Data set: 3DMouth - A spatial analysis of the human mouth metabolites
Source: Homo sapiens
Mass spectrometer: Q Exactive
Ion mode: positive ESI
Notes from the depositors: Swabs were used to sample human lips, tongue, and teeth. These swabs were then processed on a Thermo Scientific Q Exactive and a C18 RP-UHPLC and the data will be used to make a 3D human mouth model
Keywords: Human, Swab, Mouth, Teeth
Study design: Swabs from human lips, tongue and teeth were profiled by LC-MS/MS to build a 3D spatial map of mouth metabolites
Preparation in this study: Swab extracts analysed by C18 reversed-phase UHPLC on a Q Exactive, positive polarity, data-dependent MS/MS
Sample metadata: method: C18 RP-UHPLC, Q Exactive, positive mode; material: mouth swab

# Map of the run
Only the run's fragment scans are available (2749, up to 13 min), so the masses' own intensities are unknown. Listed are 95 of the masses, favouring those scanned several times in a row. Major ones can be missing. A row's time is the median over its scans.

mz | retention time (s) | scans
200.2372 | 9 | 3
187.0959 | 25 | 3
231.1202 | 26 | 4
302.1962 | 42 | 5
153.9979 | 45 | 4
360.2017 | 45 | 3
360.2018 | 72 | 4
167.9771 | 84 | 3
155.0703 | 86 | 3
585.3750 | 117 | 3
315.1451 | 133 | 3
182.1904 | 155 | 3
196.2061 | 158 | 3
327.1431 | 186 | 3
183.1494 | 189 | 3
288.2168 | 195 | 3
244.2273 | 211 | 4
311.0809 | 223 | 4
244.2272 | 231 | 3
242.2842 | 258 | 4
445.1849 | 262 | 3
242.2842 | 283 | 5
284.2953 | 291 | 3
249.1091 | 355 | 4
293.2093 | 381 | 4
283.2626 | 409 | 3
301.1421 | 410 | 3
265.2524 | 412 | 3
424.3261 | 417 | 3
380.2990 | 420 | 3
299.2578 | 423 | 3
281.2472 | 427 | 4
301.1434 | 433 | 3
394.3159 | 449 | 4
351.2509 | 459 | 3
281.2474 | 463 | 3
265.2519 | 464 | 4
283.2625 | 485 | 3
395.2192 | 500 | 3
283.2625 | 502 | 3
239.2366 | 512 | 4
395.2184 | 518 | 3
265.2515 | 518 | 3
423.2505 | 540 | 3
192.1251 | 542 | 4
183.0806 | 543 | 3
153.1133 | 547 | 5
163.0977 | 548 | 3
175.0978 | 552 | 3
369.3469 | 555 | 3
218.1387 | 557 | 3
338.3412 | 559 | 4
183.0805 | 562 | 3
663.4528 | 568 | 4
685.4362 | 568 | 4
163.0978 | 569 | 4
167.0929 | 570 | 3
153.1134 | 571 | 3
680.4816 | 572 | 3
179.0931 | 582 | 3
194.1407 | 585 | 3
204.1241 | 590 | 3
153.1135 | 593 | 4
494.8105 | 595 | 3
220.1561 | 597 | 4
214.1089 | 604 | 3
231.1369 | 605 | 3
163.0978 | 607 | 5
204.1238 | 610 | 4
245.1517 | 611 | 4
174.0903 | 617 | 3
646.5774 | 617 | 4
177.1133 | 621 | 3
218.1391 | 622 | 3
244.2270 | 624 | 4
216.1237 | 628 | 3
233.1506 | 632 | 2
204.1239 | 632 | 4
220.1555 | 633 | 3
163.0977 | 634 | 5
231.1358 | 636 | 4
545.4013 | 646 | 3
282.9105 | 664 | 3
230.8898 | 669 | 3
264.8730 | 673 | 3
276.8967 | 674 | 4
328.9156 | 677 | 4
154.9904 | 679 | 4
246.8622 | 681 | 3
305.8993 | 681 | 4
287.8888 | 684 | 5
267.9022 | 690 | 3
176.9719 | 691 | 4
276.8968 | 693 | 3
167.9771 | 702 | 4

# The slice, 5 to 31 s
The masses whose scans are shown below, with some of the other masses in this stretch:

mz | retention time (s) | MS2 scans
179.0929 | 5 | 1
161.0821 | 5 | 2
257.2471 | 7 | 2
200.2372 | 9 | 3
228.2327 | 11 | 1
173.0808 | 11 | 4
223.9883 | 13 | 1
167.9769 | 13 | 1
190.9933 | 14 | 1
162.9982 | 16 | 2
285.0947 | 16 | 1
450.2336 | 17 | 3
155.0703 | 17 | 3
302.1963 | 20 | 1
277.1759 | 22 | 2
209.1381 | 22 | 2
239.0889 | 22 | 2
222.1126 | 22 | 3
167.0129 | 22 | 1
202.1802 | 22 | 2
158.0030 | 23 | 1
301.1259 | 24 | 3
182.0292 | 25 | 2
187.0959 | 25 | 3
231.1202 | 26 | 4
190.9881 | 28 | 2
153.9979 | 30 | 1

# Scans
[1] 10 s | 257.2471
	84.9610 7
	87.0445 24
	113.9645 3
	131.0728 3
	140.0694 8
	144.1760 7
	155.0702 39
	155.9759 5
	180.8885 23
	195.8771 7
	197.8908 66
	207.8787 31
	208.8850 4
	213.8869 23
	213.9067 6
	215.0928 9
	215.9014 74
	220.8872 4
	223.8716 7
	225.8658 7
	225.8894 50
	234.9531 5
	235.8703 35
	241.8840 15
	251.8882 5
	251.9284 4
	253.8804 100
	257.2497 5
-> Likely inorganic or metal-containing ion. This scan alone may not settle the call. Confidence 0.78.

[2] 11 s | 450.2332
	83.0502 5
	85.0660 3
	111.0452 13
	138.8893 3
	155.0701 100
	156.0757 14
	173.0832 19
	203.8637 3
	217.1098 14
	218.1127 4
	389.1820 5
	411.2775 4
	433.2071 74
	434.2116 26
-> Likely 1,4,7,14,17,20-hexaoxacyclohexacosane-8,13,21,26-tetrone, O=C1CCCCC(=O)OCCOCCOC(=O)CCCCC(=O)OCCOCCO1 (C20H32O10, [M+NH4]+). Confidence 0.73.
Ranked candidates for C20H32O10 [M+NH4]+: 1,4,7,14,17,20-hexaoxacyclohexacosane-8,13,21,26-tetrone, O=C1CCCCC(=O)OCCOCCOC(=O)CCCCC(=O)OCCOCCO1 0.73; none of these 0.27
Peaks: 83.0502 C5H7O+; 111.0452 C6H7O2+; 155.0701 C8H11O3+; 173.0832 C8H13O4+; 389.1820 C18H29O9+ loss of C2H7NO; 433.2071 C20H33O10+ loss of NH3

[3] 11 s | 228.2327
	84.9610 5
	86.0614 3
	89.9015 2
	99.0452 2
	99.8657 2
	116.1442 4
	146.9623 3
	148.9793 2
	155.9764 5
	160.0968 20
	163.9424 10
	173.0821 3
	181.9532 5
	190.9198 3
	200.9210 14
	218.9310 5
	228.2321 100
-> Likely inorganic or metal-containing ion. Confidence 0.80.

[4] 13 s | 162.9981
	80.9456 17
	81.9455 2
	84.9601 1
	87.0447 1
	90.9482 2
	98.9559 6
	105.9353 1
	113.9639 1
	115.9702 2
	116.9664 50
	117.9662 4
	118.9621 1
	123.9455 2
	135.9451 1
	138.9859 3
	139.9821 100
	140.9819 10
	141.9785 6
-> Likely inorganic or metal-containing ion. Confidence 0.80.

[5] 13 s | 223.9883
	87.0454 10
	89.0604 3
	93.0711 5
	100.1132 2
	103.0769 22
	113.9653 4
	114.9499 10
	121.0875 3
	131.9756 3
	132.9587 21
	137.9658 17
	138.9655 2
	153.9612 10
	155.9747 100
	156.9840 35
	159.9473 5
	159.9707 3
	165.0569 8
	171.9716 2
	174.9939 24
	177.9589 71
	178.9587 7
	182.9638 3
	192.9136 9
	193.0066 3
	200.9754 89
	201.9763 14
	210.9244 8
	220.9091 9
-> Likely inorganic or metal-containing ion. Confidence 0.80.

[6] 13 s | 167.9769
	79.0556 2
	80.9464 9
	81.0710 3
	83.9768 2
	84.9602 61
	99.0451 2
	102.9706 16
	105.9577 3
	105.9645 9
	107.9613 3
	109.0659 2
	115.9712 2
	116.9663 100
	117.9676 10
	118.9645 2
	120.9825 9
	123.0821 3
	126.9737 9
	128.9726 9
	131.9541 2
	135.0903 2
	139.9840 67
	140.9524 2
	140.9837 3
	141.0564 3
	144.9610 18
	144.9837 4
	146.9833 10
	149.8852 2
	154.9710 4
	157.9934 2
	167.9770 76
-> Likely inorganic or metal-containing ion. Confidence 0.80.

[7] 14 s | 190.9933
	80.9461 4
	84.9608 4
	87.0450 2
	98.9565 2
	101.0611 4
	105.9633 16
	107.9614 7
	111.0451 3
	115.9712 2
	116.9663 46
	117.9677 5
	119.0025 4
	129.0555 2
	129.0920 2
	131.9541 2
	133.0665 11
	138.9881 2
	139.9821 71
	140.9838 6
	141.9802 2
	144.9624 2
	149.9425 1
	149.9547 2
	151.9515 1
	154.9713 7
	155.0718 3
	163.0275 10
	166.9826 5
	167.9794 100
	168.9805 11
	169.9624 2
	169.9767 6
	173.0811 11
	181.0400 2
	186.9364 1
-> Likely inorganic or metal-containing ion. Confidence 0.80.

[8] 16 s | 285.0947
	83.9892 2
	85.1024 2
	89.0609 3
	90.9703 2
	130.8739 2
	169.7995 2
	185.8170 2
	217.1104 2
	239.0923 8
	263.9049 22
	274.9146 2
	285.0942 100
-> Tentative composition C11H18NaO7+. This ion alone may not settle the call.

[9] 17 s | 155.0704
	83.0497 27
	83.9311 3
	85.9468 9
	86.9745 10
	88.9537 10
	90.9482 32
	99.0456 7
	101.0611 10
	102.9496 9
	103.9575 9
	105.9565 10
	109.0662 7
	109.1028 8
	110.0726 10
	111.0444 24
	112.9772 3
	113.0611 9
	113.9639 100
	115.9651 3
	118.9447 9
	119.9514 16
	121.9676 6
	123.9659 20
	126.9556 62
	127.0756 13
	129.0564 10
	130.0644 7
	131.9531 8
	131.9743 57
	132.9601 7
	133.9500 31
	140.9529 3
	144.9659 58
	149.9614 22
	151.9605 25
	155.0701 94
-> Tentative composition C8H11O3+. May be an in-source fragment. Some main peaks are unassigned, so the spectrum may be mixed.

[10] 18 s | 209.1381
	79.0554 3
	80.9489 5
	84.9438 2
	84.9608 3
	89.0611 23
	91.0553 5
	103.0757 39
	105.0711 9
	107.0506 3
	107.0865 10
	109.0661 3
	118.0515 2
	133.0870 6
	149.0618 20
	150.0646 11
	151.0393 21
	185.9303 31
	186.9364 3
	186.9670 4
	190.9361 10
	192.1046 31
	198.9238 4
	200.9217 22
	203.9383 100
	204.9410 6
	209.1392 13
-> Ion formula C9H21O5+; adduct and structure open. Some main peaks are unassigned, so the spectrum may be mixed.

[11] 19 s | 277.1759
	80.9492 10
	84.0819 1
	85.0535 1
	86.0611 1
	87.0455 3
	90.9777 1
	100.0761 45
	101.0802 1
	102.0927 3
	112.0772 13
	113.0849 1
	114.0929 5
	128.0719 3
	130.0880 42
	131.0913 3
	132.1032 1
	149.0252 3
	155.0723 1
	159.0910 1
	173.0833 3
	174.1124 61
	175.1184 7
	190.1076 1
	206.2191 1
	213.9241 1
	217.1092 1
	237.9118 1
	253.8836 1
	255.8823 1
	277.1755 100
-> C12H25N2O5+; most likely C12H24N2O5 as [M+H]+. No structure assigned. This scan alone may not settle the call. Confidence 0.81.
Ranked candidates for C12H24N2O5 [M+H]+: [O-][N+]1(CCOCC[N+]2([O-])CCOCC2)CCOCC1 (in silico) 0.12; 4-[2-(2-morpholin-4-yloxyethoxy)ethoxy]morpholine, C(CON1CCOCC1)OCCON1CCOCC1 0.03; none of these 0.85
Peaks: 87.0455 C4H7O2+; 100.0761 C5H10NO+; 102.0927 C5H12NO+; 112.0772 C6H10NO+; 114.0929 C6H12NO+; 128.0719 C6H10NO2+; 130.0880 C6H12NO2+; 149.0252 C8H5O3+; 174.1124 C8H16NO3+; 277.1755 precursor

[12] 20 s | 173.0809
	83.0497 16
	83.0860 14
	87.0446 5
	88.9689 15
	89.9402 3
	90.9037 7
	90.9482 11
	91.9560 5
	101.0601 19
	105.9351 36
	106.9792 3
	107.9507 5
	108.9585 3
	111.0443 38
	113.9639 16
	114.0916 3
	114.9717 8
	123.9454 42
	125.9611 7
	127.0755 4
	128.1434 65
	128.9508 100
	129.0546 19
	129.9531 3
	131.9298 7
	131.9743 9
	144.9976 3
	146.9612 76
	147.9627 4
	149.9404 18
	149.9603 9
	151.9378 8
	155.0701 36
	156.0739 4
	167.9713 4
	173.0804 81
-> C8H13O4+; most likely C8H12O4 as [M+H]+. No structure assigned. Some main peaks are unassigned, so the spectrum may be mixed.

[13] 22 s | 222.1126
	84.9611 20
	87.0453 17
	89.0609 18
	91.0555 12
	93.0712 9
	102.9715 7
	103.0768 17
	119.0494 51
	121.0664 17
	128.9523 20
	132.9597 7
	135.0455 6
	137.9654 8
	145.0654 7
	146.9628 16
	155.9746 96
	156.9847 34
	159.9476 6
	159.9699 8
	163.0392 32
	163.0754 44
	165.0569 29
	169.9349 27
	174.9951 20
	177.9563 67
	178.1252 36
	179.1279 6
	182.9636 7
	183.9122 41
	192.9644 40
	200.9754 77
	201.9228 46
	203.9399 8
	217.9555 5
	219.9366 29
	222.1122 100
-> Tentative composition C12H16NO3+. This scan alone may not settle the call. Some main peaks are unassigned, so the spectrum may be mixed.

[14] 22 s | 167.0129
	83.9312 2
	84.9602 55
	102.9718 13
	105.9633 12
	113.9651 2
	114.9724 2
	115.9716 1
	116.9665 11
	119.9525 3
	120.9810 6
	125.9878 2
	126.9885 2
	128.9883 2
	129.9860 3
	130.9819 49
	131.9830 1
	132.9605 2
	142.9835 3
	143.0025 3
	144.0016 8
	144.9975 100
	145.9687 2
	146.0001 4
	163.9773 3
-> Likely inorganic or metal-containing ion. Confidence 0.80.

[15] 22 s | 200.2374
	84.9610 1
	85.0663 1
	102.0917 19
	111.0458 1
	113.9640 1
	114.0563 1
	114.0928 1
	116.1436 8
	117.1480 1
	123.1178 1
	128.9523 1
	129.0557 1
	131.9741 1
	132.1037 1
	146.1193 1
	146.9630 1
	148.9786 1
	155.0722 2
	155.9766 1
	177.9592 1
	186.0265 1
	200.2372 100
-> Tentative composition C13H30N+. This scan alone may not settle the call.

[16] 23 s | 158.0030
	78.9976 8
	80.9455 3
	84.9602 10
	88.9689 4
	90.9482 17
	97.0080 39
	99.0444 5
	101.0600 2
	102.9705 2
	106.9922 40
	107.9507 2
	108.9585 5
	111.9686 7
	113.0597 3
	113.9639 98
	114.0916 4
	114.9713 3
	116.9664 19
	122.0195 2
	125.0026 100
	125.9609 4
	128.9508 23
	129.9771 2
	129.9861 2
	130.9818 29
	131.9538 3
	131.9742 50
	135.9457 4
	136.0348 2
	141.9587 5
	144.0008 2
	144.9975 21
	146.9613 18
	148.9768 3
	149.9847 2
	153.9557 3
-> Likely inorganic or metal-containing ion. Confidence 0.80.

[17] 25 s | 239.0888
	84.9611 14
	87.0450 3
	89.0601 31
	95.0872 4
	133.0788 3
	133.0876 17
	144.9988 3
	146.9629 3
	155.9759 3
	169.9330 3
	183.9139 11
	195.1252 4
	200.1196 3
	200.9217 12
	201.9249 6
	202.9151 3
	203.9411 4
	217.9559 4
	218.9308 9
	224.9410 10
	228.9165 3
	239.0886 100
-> Likely inorganic or metal-containing ion. This scan alone may not settle the call. Confidence 0.78.

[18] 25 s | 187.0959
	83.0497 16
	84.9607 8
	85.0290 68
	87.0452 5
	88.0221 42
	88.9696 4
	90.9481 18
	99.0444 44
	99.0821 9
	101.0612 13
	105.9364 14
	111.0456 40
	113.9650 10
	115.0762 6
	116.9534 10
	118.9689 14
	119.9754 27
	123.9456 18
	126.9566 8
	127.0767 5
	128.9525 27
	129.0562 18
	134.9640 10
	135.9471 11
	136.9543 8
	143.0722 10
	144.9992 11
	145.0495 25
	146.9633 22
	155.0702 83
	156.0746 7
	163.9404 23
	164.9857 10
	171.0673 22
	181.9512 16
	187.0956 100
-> Tentative composition C9H15O4+. Confidence 0.59.
Peaks: 83.0497 C5H7O+; 85.0290 C4H5O2+; 87.0452 C4H7O2+; 99.0444 C5H7O2+ loss of C4H8O2; 99.0821 C6H11O+ loss of C3H4O3; 101.0612 C5H9O2+ loss of C4H6O2; 111.0456 C6H7O2+ loss of C3H8O2; 115.0762 C6H11O2+ loss of C3H4O2; 127.0767 C7H11O2+ loss of C2H4O2; 129.0562 C6H9O3+ loss of C3H6O; 143.0722 C7H11O3+ loss of C2H4O; 145.0495 C6H9O4+ loss of C3H6; 155.0702 C8H11O3+ loss of CH4O; 171.0673 C8H11O4+ loss of CH4; 187.0956 precursor

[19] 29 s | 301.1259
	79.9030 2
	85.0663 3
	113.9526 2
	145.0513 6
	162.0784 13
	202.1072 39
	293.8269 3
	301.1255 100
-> No annotation.

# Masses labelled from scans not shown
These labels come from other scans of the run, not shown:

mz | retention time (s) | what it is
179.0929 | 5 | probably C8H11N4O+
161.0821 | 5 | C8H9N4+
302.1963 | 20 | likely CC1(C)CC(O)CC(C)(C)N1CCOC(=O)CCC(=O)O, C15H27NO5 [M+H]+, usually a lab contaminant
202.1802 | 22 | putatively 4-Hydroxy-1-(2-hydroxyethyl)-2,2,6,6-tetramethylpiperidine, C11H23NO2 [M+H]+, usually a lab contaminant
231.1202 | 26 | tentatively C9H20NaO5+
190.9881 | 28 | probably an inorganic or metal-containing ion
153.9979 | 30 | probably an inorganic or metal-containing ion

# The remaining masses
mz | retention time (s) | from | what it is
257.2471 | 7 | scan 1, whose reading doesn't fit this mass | unknown
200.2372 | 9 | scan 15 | tentatively C13H30N+
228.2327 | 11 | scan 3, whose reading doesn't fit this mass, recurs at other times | unknown (perhaps background, or a peak's tail)
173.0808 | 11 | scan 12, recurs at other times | probably C8H12O4 [M+H]+ (the spectrum may be mixed) (perhaps background, or a peak's tail)
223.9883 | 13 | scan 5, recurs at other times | probably an inorganic or metal-containing ion (perhaps background, or a peak's tail)
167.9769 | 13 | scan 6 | probably an inorganic or metal-containing ion
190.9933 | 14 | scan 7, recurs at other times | probably an inorganic or metal-containing ion (perhaps background, or a peak's tail)
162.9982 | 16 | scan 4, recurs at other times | probably an inorganic or metal-containing ion (perhaps background, or a peak's tail)
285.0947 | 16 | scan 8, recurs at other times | tentatively C11H18NaO7+ (perhaps background, or a peak's tail)
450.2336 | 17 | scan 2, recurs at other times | likely 1,4,7,14,17,20-hexaoxacyclohexacosane-8,13,21,26-tetrone, C20H32O10 [M+NH4]+, usually a lab contaminant (perhaps background, or a peak's tail)
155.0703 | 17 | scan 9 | tentatively C8H11O3+ (the spectrum may be mixed)
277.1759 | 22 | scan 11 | probably C12H24N2O5 [M+H]+
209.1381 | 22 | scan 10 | probably C9H21O5+ (the spectrum may be mixed)
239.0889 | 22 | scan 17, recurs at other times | probably an inorganic or metal-containing ion (perhaps background, or a peak's tail)
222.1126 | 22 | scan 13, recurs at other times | tentatively C12H16NO3+ (the spectrum may be mixed) (perhaps background, or a peak's tail)
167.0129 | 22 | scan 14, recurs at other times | probably an inorganic or metal-containing ion (perhaps background, or a peak's tail)
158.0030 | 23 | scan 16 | probably an inorganic or metal-containing ion
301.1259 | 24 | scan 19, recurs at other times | unknown (perhaps background, or a peak's tail)
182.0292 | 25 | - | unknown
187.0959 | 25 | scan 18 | tentatively C9H15O4+